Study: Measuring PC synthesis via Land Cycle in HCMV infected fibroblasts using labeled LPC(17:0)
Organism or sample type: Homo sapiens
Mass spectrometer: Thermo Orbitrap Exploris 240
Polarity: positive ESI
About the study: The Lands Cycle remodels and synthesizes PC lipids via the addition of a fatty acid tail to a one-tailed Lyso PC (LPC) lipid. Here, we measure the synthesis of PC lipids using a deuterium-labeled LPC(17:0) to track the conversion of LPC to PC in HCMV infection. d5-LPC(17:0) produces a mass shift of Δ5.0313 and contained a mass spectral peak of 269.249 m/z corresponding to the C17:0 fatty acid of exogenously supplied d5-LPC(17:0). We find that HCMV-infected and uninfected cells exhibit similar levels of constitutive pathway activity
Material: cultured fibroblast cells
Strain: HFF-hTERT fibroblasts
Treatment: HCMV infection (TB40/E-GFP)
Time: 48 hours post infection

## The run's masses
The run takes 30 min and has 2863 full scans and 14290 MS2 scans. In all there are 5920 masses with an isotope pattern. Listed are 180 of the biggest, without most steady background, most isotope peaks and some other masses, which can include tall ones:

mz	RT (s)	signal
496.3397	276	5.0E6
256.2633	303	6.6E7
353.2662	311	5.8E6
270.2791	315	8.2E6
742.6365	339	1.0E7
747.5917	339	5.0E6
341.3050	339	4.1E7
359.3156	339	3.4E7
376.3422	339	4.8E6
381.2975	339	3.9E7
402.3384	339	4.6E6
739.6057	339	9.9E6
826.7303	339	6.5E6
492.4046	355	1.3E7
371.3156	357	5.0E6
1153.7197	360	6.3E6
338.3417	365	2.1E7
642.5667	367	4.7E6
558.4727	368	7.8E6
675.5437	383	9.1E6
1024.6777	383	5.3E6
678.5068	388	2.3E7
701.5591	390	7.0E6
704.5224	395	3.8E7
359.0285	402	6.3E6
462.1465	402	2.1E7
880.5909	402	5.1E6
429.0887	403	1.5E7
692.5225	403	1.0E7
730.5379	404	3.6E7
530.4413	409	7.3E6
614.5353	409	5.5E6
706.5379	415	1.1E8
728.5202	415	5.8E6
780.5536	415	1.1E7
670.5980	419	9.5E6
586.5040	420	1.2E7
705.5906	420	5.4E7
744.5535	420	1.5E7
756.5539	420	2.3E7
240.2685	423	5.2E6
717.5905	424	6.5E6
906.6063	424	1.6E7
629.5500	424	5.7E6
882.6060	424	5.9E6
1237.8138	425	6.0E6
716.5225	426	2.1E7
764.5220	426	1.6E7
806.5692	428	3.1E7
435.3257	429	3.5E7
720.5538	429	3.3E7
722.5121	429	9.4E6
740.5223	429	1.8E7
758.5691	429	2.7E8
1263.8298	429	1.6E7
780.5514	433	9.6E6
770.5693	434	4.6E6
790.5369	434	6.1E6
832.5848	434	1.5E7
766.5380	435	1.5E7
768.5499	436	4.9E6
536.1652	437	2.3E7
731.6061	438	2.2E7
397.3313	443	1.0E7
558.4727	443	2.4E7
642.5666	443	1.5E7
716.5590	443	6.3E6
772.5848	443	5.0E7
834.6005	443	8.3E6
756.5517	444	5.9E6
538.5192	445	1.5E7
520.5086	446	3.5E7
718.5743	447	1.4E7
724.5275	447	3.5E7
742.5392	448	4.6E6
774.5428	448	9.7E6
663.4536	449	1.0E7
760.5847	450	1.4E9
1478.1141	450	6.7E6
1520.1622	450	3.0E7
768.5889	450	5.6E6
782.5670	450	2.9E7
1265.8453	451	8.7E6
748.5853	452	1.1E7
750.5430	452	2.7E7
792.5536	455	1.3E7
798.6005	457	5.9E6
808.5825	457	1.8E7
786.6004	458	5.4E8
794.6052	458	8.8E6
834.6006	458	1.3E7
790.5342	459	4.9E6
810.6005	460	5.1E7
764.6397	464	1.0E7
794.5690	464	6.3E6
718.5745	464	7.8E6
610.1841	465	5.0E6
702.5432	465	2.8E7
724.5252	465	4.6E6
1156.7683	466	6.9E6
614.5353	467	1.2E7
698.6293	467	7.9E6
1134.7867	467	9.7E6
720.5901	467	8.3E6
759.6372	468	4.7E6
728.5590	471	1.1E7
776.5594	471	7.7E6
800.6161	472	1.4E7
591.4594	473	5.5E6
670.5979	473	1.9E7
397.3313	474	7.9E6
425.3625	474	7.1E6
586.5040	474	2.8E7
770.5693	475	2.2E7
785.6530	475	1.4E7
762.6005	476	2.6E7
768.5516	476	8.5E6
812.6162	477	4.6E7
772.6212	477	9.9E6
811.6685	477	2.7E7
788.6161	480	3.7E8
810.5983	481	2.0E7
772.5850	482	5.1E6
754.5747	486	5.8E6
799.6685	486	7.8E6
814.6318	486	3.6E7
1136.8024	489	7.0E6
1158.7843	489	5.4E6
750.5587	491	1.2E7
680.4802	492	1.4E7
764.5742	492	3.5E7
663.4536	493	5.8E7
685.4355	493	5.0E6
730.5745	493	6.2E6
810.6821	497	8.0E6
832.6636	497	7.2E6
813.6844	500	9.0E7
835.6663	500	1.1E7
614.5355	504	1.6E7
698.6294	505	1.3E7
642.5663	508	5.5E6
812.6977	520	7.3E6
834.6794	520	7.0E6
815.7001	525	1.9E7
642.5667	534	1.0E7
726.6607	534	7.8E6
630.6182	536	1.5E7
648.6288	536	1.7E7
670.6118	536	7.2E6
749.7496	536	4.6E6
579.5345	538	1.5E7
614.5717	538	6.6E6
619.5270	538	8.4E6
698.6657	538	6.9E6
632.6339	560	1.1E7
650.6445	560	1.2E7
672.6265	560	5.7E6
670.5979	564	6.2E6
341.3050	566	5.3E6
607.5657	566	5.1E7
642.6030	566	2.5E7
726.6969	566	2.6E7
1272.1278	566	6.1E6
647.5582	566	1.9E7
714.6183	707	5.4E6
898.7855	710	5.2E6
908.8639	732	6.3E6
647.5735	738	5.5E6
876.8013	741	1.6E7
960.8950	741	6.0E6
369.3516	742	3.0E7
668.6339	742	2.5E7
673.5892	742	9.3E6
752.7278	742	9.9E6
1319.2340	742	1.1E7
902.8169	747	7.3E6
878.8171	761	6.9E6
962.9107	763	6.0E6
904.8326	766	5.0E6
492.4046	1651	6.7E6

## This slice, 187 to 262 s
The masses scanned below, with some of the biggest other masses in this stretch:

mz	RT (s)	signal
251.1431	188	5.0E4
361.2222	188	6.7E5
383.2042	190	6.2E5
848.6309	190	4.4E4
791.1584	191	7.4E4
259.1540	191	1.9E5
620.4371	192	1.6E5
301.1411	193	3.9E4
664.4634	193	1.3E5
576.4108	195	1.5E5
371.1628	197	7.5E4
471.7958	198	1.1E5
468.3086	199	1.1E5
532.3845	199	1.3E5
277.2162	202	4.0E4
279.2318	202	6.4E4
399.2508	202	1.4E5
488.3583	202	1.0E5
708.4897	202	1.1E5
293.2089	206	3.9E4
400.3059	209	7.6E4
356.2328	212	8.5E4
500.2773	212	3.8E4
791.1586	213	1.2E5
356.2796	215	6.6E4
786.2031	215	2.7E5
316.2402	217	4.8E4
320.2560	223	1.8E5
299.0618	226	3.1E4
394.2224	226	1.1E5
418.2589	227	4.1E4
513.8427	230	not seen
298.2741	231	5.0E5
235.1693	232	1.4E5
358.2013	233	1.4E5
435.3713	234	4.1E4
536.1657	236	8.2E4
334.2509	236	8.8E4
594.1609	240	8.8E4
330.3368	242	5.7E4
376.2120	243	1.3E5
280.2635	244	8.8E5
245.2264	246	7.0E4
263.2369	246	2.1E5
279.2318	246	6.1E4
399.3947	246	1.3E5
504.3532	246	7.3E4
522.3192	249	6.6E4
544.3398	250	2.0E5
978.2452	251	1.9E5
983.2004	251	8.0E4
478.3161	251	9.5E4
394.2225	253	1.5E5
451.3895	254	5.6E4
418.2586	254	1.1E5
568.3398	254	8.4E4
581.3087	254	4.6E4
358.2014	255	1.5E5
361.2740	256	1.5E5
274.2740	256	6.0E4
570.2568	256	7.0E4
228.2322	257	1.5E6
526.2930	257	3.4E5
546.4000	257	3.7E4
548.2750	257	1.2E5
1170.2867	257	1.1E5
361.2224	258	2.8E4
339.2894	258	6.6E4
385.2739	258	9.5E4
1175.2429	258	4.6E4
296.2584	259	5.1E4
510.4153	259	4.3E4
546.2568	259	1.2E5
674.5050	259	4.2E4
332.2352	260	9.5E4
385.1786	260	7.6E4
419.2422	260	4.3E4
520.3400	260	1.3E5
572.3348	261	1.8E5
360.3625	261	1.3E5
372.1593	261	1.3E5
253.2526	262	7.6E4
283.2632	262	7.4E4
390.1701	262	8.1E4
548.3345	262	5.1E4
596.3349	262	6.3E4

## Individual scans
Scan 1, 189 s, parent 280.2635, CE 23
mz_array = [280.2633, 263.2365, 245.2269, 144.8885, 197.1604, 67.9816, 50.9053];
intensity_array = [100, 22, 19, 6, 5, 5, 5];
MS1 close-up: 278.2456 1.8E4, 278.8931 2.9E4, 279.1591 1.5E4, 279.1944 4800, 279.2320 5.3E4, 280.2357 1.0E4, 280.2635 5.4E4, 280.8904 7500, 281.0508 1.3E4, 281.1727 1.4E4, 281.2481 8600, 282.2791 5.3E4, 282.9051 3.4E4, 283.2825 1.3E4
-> Ion formula C18H34NO+; adduct and structure open.
Annotated peaks: m/z 245.2269 C18H29+ (H2O + NH3 lost); m/z 263.2365 C18H31O+ (NH3 lost); m/z 280.2633 precursor

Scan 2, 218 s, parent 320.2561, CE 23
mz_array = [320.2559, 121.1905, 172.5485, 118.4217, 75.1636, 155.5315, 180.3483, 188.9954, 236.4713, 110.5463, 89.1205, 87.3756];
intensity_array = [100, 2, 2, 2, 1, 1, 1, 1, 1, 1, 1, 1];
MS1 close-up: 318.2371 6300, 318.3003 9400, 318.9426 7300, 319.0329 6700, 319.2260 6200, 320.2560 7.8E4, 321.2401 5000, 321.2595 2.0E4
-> Ion formula C18H35NNaO2+; adduct and structure open. This ion alone may not settle the call.

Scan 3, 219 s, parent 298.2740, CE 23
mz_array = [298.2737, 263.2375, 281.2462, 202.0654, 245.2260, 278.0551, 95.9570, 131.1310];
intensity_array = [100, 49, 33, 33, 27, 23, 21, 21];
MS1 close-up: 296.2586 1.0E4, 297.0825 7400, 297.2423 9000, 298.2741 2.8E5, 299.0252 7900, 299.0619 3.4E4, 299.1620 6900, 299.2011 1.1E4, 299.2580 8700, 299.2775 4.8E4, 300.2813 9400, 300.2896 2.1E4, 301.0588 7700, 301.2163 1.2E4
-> Ion formula C18H36NO2+; adduct and structure open.

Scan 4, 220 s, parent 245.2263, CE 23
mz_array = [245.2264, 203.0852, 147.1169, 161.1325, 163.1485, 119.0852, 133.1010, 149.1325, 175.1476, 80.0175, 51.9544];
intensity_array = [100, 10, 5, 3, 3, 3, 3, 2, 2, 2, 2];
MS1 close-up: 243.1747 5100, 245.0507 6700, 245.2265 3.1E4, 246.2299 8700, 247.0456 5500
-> This mass peaks at the same time as that of scan 1, which has this ion among its fragments, so it may be a piece formed before the scan. From this scan alone: Tentative composition C18H29+. This scan alone may not settle the call.
Annotated peaks: m/z 119.0852 C9H11+; m/z 133.1010 C10H13+; m/z 147.1169 C11H15+ (C7H14 lost); m/z 149.1325 C11H17+ (C7H12 lost); m/z 161.1325 C12H17+ (C6H12 lost); m/z 163.1485 C12H19+ (C6H10 lost); m/z 175.1476 C13H19+ (C5H10 lost); m/z 245.2264 precursor

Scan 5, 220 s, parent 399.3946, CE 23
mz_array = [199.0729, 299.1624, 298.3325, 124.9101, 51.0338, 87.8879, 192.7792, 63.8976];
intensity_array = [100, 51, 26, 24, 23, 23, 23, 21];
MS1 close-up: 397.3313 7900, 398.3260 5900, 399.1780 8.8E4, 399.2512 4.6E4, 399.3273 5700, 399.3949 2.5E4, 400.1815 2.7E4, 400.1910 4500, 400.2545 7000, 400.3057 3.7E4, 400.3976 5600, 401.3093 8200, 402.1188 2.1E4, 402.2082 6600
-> Tentative composition C24H51N2O2+. This ion alone may not settle the call. The spectrum may be mixed.

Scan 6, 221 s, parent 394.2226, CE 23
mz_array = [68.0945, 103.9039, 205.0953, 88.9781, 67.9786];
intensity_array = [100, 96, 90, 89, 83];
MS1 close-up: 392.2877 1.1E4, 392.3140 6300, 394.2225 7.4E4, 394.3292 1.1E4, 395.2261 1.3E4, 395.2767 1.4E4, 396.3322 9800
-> Tentative composition C21H32NO6+. This ion alone may not settle the call.

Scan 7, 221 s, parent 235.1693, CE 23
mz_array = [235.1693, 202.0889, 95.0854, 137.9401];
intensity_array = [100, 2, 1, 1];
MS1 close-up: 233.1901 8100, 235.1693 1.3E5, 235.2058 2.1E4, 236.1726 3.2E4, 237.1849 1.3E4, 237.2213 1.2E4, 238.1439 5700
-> Tentative composition C15H23O2+. This scan alone may not settle the call.

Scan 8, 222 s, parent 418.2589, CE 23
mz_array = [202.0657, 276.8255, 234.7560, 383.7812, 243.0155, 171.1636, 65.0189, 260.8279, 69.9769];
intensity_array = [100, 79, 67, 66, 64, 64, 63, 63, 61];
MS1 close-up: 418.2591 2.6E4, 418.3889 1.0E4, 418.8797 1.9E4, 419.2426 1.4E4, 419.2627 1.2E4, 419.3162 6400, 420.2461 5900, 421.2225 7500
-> Tentative composition C24H36NO5+. Some main peaks are unassigned, so the spectrum may be mixed. The spectrum may be mixed.

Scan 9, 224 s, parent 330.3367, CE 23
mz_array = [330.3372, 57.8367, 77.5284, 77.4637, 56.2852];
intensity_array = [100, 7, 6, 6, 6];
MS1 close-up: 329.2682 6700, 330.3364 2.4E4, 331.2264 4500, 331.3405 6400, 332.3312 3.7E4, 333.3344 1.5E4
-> Tentative composition C20H44NO2+. This scan alone may not settle the call.

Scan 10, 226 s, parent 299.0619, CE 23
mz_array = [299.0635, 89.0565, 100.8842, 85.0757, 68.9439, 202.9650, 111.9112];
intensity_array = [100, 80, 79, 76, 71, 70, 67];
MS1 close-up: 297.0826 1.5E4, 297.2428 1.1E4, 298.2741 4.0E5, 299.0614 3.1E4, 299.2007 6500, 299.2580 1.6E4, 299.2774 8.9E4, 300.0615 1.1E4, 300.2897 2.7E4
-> Likely inorganic or metal-containing ion. The spectrum may be mixed.

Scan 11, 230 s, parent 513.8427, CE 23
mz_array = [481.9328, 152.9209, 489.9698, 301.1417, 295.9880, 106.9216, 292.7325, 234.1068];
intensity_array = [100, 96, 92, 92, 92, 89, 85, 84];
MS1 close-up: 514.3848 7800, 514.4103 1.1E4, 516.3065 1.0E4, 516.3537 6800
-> Likely inorganic or metal-containing ion.

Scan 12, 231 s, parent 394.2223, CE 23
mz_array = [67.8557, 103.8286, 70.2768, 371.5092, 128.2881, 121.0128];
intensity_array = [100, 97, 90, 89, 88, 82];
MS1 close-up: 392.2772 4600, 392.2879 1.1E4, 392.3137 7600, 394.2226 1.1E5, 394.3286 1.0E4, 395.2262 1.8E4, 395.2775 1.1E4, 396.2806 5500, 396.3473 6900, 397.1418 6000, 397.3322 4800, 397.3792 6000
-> Tentative composition C21H32NO6+. This ion alone may not settle the call. Some main peaks are unassigned, so the spectrum may be mixed.

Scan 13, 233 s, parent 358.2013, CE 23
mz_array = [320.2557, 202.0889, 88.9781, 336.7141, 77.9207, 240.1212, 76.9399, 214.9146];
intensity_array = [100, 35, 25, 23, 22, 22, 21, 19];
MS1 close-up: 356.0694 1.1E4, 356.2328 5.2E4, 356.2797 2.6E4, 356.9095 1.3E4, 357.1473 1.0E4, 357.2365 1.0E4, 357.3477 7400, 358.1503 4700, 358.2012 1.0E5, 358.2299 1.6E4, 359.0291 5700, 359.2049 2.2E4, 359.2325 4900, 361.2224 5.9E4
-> Tentative composition C21H28NO4+. This scan alone may not settle the call. Some main peaks are unassigned, so the spectrum may be mixed.

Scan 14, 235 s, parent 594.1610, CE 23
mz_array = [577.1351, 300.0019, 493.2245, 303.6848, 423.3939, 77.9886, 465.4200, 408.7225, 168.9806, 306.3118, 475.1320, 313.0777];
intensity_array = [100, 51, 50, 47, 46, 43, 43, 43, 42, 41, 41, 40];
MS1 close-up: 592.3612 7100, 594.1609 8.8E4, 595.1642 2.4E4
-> Tentative composition C30H28NO12+. This scan alone may not settle the call. Some main peaks are unassigned, so the spectrum may be mixed.

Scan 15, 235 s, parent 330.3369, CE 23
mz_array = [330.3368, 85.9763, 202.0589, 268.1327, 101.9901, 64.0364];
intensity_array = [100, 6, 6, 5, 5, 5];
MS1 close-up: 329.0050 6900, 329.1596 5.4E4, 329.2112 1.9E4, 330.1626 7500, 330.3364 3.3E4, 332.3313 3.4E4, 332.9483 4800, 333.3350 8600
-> Tentative composition C20H44NO2+.

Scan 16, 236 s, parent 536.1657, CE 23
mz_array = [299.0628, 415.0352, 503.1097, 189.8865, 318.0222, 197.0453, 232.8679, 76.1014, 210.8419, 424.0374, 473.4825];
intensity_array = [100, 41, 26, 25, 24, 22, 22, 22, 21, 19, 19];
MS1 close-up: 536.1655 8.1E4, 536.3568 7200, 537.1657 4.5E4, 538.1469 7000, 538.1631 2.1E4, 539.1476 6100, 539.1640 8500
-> Likely siloxane background ion. This scan alone may not settle the call.

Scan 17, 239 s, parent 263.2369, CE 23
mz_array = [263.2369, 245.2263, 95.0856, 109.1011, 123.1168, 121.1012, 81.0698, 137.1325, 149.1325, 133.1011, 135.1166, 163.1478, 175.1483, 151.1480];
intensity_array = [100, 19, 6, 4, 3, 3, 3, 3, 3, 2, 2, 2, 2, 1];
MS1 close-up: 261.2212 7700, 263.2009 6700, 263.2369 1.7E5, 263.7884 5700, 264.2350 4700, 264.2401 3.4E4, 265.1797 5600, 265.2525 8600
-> This mass peaks at the same time as that of scan 1, which has this ion among its fragments, so it may be a piece broken off in the ion source. Without that clue: Ion formula C18H31O+; adduct and structure open. Class: Fatty Acyls.
Annotated peaks: m/z 81.0698 C6H9+; m/z 95.0856 C7H11+; m/z 109.1011 C8H13+; m/z 121.1012 C9H13+; m/z 123.1168 C9H15+; m/z 133.1011 C10H13+; m/z 135.1166 C10H15+; m/z 137.1325 C10H17+; m/z 149.1325 C11H17+; m/z 151.1480 C11H19+; m/z 163.1478 C12H19+; m/z 175.1483 C13H19+ (C5H12O lost); m/z 245.2263 C18H29+ (H2O lost); m/z 263.2369 precursor

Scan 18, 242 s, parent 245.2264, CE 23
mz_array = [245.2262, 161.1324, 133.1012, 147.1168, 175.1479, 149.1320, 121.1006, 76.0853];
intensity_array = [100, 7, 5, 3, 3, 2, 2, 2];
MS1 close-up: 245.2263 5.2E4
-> This mass peaks at the same time as that of scan 1, whose fragments include this mass, so it may be a piece broken off in the ion source. Going by this scan only: Ion formula C18H29+; adduct and structure open. May be an in-source fragment.
Annotated peaks: m/z 121.1006 C9H13+; m/z 133.1012 C10H13+; m/z 147.1168 C11H15+ (C7H14 lost); m/z 149.1320 C11H17+ (C7H12 lost); m/z 161.1324 C12H17+ (C6H12 lost); m/z 175.1479 C13H19+ (C5H10 lost); m/z 245.2262 precursor

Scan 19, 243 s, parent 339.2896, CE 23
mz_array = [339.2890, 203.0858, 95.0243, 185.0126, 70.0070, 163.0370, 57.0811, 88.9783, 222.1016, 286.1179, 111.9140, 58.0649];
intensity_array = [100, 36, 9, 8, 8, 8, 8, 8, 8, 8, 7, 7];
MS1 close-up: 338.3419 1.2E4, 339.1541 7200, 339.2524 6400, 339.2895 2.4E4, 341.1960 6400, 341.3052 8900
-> Tentative composition C21H39O3+. This scan alone may not settle the call.

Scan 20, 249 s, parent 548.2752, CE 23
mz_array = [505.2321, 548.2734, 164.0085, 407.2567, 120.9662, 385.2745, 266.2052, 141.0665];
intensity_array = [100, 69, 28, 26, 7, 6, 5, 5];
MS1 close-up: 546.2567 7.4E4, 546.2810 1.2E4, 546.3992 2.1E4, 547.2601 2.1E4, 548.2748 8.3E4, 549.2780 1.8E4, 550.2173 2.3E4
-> Tentatively the lipid LPE 22:6 (C27H44NO7P, [M+Na]+).
Annotated peaks: m/z 164.0085 C2H8NNaO4P+; m/z 385.2745 C25H37O3+; m/z 505.2321 C25H39NaO7P+ (C2H5N lost); m/z 548.2734 precursor

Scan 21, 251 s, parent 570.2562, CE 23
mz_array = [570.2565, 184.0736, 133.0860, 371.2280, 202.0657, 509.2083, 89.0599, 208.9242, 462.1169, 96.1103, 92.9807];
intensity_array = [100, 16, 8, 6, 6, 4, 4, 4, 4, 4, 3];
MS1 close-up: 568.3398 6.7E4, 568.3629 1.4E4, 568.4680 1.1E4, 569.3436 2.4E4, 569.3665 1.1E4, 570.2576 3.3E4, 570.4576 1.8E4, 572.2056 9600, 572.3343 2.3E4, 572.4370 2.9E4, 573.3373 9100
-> Comes out with scan 20, and together they fit one molecule, C27H44NO7P, as [M+Na]+ there and [M+2Na-H]+ here. From this scan alone: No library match. Formula: undetermined.

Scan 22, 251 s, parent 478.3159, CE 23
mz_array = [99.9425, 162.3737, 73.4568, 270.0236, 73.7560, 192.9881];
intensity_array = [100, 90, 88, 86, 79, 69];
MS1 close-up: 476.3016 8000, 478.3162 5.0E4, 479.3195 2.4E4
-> Tentative composition C27H44NO6+. This scan alone may not settle the call. Some main peaks are unassigned, so the spectrum may be mixed.

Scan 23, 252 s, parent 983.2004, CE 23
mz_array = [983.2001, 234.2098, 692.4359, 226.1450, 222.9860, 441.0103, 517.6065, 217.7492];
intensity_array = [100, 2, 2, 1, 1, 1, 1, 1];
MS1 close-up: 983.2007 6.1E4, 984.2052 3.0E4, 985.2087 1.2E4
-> Tentative composition C50H40NaO20+. This ion alone may not settle the call.

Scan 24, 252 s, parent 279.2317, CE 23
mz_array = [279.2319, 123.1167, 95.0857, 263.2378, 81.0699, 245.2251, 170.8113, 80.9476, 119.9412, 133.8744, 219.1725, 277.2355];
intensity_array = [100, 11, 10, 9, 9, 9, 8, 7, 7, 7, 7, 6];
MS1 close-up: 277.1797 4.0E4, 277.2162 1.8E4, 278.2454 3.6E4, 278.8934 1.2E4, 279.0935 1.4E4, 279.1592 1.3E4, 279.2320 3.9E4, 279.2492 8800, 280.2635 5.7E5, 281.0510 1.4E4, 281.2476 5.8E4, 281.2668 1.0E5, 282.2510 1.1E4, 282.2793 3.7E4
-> Tentative composition C18H31O2+. The spectrum may be mixed.

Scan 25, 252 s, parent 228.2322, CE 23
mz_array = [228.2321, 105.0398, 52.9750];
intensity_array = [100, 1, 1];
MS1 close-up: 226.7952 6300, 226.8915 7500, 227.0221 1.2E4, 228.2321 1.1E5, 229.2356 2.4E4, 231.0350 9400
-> Ion formula C14H30NO+; adduct and structure open. This scan alone may not settle the call.

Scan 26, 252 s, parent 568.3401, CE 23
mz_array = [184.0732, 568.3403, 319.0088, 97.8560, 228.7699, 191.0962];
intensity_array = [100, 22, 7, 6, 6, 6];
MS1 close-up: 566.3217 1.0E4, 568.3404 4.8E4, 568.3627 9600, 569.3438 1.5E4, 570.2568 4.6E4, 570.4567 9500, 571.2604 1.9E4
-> Tentatively the lipid LPC 22:6 (C30H50NO7P, [M+H]+).
Annotated peaks: m/z 184.0732 C5H15NO4P+; m/z 568.3403 precursor

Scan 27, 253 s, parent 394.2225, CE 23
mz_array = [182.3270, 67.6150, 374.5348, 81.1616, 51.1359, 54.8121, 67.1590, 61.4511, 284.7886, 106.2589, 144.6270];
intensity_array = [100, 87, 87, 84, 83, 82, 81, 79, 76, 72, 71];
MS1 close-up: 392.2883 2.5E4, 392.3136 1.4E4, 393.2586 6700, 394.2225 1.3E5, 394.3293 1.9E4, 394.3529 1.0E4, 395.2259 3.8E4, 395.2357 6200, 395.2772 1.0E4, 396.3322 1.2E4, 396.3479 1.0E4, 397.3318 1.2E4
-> Tentative composition C21H32NO6+. This ion alone may not settle the call. Some main peaks are unassigned, so the spectrum may be mixed.

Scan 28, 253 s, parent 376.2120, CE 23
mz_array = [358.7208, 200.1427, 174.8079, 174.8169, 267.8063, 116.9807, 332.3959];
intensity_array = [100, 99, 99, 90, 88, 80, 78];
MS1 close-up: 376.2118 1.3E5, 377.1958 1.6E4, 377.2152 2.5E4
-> Tentative composition C21H30NO5+. This ion alone may not settle the call. Some main peaks are unassigned, so the spectrum may be mixed.

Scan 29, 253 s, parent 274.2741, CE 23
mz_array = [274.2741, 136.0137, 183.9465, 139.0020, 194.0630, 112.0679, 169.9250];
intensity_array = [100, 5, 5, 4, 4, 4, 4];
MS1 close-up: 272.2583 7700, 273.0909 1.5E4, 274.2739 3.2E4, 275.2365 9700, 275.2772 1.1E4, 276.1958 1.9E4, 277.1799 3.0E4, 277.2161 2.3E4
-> Tentative composition C16H36NO2+.

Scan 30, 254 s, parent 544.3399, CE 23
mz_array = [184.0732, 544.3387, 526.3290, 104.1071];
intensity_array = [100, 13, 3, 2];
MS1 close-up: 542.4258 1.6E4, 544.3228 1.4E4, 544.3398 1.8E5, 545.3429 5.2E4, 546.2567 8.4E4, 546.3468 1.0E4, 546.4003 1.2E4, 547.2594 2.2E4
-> LPC 20:4, C28H50NO7P, [M+H]+; lysophosphatidylcholine by its class-specific fragments.
Annotated peaks: m/z 184.0732 C5H15NO4P+; m/z 544.3387 precursor

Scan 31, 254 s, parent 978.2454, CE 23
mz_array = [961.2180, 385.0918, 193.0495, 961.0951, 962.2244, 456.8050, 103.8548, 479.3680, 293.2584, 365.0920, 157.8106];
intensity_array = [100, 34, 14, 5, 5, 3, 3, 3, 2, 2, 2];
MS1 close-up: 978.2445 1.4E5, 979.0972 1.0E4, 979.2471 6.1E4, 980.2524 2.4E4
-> Likely O=C1OCCOC(=O)c2ccc(cc2)C(=O)OCCOC(=O)c2ccc(cc2)C(=O)OCCOC(=O)c2ccc(cc2)C(=O)OCCOC(=O)c2ccc(cc2)C(=O)OCCOC(=O)c2ccc1cc2 (C50H40O20, [M+NH4]+).
Annotated peaks: m/z 193.0495 C10H9O4+; m/z 385.0918 C20H17O8+; m/z 961.2180 C50H41O20+ (NH3 lost)
Chance of each structure for C50H40O20 [M+NH4]+: O=C1OCCOC(=O)c2ccc(cc2)C(=O)OCCOC(=O)c2ccc(cc2)C(=O)OCCOC(=O)c2ccc(cc2)C(=O)OCCOC(=O)c2ccc(cc2)C(=O)OCCOC(=O)c2ccc1cc2, p=79%; something else, p=21%

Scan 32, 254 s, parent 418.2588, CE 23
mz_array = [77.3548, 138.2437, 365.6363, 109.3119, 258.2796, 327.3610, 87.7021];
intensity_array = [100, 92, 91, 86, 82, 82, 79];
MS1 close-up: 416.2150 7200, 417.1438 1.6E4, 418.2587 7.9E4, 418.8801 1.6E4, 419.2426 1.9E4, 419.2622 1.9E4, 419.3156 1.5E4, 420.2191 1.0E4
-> Tentative composition C24H36NO5+. This scan alone may not settle the call. Some main peaks are unassigned, so the spectrum may be mixed.

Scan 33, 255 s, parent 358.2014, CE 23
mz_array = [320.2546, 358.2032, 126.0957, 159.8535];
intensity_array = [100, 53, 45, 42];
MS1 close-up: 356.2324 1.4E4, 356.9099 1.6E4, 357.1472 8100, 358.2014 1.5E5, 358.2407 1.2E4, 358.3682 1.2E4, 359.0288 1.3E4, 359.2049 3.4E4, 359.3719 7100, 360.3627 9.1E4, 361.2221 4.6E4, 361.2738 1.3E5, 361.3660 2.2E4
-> Tentative composition C21H28NO4+. This scan alone may not settle the call.

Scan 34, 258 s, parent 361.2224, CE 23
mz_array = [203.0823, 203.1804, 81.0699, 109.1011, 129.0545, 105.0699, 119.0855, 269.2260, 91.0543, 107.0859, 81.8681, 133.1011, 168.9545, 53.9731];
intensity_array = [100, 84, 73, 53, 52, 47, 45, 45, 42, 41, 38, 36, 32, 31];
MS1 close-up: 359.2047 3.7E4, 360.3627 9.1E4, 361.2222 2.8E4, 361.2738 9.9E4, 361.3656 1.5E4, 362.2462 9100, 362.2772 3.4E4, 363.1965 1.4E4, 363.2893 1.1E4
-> Ion formula C18H33O7+; adduct and structure open. Class: Carboxylic acids and derivatives. This scan alone may not settle the call. The spectrum may be mixed.
Annotated peaks: m/z 81.0699 C6H9+; m/z 91.0543 C7H7+; m/z 105.0699 C8H9+; m/z 107.0859 C8H11+; m/z 109.1011 C8H13+; m/z 119.0855 C9H11+; m/z 129.0545 C6H9O3+; m/z 133.1011 C10H13+; m/z 203.1804 C15H23+

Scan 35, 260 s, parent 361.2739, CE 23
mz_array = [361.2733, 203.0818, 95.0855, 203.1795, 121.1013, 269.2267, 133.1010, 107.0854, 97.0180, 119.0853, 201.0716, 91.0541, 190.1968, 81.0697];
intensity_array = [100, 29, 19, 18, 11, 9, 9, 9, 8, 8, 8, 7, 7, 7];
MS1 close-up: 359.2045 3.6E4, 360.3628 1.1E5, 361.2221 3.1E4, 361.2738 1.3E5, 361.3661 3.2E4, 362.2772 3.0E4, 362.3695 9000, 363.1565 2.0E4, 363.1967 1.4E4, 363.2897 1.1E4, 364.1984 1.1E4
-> Ion formula C23H37O3+; adduct and structure open. Class: Steroids and steroid derivatives. This scan alone may not settle the call.
Annotated peaks: m/z 81.0697 C6H9+; m/z 91.0541 C7H7+; m/z 95.0855 C7H11+; m/z 107.0854 C8H11+; m/z 119.0853 C9H11+; m/z 121.1013 C9H13+; m/z 133.1010 C10H13+; m/z 203.1795 C15H23+; m/z 269.2267 C20H29+ (C3H8O3 lost); m/z 361.2733 precursor
Chance of each structure for C23H36O3 [M+H]+: Drostanolone propionate, CCC(=O)OC1CCC2C3CCC4CC(=O)C(C)CC4(C)C3CCC12C, p=29%; CC(=O)OC1C(=O)CC2(C)C3CCC4(C)CCCC4C3CCC2C1(C)C, p=4%; something else, p=67%

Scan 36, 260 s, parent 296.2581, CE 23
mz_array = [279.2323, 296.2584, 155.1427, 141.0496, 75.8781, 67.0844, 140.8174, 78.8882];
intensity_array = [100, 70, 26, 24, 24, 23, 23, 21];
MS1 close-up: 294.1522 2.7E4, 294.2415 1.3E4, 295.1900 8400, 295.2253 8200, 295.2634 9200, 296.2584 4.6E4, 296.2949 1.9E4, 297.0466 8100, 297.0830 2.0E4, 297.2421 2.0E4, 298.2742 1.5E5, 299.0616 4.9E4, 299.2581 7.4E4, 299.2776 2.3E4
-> Tentative composition C18H34NO2+.
Annotated peaks: m/z 155.1427 C10H19O+; m/z 279.2323 C18H31O2+ (NH3 lost); m/z 296.2584 precursor
Chance of each structure for C18H30O2 [M+NH4]+: 2-methoxy-4-undecylphenol, CCCCCCCCCCCc1ccc(O)c(OC)c1, p=12%; something else, p=88%

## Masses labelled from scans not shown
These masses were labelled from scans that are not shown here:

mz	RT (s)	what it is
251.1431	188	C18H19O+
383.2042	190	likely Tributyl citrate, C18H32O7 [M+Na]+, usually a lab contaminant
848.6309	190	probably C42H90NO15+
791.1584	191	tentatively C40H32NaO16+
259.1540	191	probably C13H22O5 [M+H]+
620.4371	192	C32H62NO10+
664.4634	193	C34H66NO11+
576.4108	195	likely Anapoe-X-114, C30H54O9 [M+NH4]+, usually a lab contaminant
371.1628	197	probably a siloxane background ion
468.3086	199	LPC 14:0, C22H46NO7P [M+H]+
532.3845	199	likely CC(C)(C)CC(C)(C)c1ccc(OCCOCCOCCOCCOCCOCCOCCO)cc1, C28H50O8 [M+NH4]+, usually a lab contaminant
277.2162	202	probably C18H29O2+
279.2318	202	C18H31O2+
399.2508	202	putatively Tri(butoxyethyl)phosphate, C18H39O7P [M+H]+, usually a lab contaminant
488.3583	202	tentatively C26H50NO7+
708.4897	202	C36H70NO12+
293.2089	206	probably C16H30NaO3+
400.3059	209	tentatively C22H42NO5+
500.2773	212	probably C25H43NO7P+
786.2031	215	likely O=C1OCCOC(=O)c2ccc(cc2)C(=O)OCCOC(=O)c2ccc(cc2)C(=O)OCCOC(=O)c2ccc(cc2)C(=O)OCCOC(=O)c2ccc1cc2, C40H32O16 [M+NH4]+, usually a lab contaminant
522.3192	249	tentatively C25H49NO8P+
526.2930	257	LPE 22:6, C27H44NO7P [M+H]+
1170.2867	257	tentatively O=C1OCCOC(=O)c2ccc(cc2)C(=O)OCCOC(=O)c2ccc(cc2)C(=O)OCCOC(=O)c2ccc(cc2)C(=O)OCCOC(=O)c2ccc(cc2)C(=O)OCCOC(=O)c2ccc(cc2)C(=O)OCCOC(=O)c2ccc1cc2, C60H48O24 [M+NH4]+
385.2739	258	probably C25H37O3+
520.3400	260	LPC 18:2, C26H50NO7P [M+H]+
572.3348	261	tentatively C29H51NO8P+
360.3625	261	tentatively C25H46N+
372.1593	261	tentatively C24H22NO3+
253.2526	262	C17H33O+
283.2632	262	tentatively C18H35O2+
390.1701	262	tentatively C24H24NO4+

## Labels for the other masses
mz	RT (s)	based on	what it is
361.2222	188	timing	probably [M+H]+ of the molecule that gives 383.2042 (likely Tributyl citrate), usually a lab contaminant
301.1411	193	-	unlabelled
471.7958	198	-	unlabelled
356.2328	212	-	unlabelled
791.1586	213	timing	probably [M+Na]+ of the molecule that gives 786.2031 (C40H32O16), usually a lab contaminant
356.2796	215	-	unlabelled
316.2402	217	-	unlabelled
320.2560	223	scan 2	probably C18H35NNaO2+
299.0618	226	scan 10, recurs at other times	probably an inorganic or metal-containing ion (perhaps background, or a peak's tail)
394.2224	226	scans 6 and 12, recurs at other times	tentatively C21H32NO6+ (perhaps background, or a peak's tail)
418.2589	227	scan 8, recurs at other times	tentatively C24H36NO5+ (the spectrum may be mixed) (perhaps background, or a peak's tail)
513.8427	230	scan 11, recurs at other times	probably an inorganic or metal-containing ion (not in the survey scan, so doubtful) (perhaps background, or a peak's tail)
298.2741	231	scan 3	probably C18H36NO2+
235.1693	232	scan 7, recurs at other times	tentatively C15H23O2+ (perhaps background, or a peak's tail)
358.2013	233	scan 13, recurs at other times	tentatively C21H28NO4+ (the spectrum may be mixed) (perhaps background, or a peak's tail)
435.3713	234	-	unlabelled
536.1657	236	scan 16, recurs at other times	probably a siloxane background ion (perhaps background, or a peak's tail)
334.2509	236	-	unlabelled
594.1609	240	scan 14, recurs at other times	tentatively C30H28NO12+ (the spectrum may be mixed) (perhaps background, or a peak's tail)
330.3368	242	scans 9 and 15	tentatively C20H44NO2+
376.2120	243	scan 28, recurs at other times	tentatively C21H30NO5+ (the spectrum may be mixed) (perhaps background, or a peak's tail)
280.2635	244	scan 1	C18H34NO+
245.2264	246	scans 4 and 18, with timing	C18H29+, probably an in-source fragment of the molecule that gives 280.2635 (C18H34NO+)
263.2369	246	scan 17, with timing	C18H31O+, probably an in-source fragment of the molecule that gives 280.2635 (C18H34NO+)
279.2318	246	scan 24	tentatively C18H31O2+ (the spectrum may be mixed)
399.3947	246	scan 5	tentatively C24H51N2O2+ (the spectrum may be mixed)
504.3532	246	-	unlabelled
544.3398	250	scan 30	LPC 20:4, C28H50NO7P [M+H]+
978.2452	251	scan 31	likely O=C1OCCOC(=O)c2ccc(cc2)C(=O)OCCOC(=O)c2ccc(cc2)C(=O)OCCOC(=O)c2ccc(cc2)C(=O)OCCOC(=O)c2ccc(cc2)C(=O)OCCOC(=O)c2ccc1cc2, C50H40O20 [M+NH4]+, usually a lab contaminant
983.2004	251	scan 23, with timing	probably [M+Na]+ of the molecule that gives 978.2452 (C50H40O20), usually a lab contaminant
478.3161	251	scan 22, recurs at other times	tentatively C27H44NO6+ (the spectrum may be mixed) (perhaps background, or a peak's tail)
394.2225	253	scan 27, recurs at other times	tentatively C21H32NO6+ (the spectrum may be mixed) (perhaps background, or a peak's tail)
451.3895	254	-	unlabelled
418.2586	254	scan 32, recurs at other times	tentatively C24H36NO5+ (the spectrum may be mixed) (perhaps background, or a peak's tail)
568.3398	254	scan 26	tentatively LPC 22:6, C30H50NO7P [M+H]+
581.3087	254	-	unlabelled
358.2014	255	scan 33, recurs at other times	tentatively C21H28NO4+ (perhaps background, or a peak's tail)
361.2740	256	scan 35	probably C23H37O3+
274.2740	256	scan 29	tentatively C16H36NO2+
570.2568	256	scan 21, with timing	probably [M+2Na-H]+ of the molecule that gives 526.2930 (LPE 22:6)
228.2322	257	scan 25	probably C14H30NO+
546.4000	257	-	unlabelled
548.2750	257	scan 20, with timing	probably [M+Na]+ of the molecule that gives 526.2930 (LPE 22:6)
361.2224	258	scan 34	probably C18H33O7+ (the spectrum may be mixed)
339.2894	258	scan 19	tentatively C21H39O3+
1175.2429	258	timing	probably [M+Na]+ of the molecule that gives 1170.2867 (C60H48O24)
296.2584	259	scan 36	tentatively C18H34NO2+
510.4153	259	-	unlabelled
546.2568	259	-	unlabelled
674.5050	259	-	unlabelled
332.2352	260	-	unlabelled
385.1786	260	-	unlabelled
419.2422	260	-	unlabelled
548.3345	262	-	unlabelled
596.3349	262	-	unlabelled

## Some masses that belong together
- At 190 s, 2 masses probably come from one molecule, likely Tributyl citrate (C18H32O7), usually a lab contaminant: 383.2042 [M+Na]+ and 361.2222 [M+H]+.
- At 215 s, 2 masses probably come from one molecule, likely O=C1OCCOC(=O)c2ccc(cc2)C(=O)OCCOC(=O)c2ccc(cc2)C(=O)OCCOC(=O)c2ccc(cc2)C(=O)OCCOC(=O)c2ccc1cc2 (C40H32O16), usually a lab contaminant: 786.2031 [M+NH4]+ and 791.1586 [M+Na]+.
- At 251 s, 2 masses probably come from one molecule, likely O=C1OCCOC(=O)c2ccc(cc2)C(=O)OCCOC(=O)c2ccc(cc2)C(=O)OCCOC(=O)c2ccc(cc2)C(=O)OCCOC(=O)c2ccc(cc2)C(=O)OCCOC(=O)c2ccc1cc2 (C50H40O20), usually a lab contaminant: 978.2452 [M+NH4]+ and 983.2004 [M+Na]+.
- At 257 s, 3 masses probably come from one molecule, LPE 22:6 (C27H44NO7P): 526.2930 [M+H]+, 548.2750 [M+Na]+ and 570.2568 [M+2Na-H]+.
- At 257 s, 2 masses probably come from one molecule, tentatively O=C1OCCOC(=O)c2ccc(cc2)C(=O)OCCOC(=O)c2ccc(cc2)C(=O)OCCOC(=O)c2ccc(cc2)C(=O)OCCOC(=O)c2ccc(cc2)C(=O)OCCOC(=O)c2ccc(cc2)C(=O)OCCOC(=O)c2ccc1cc2 (C60H48O24): 1170.2867 [M+NH4]+ and 1175.2429 [M+Na]+.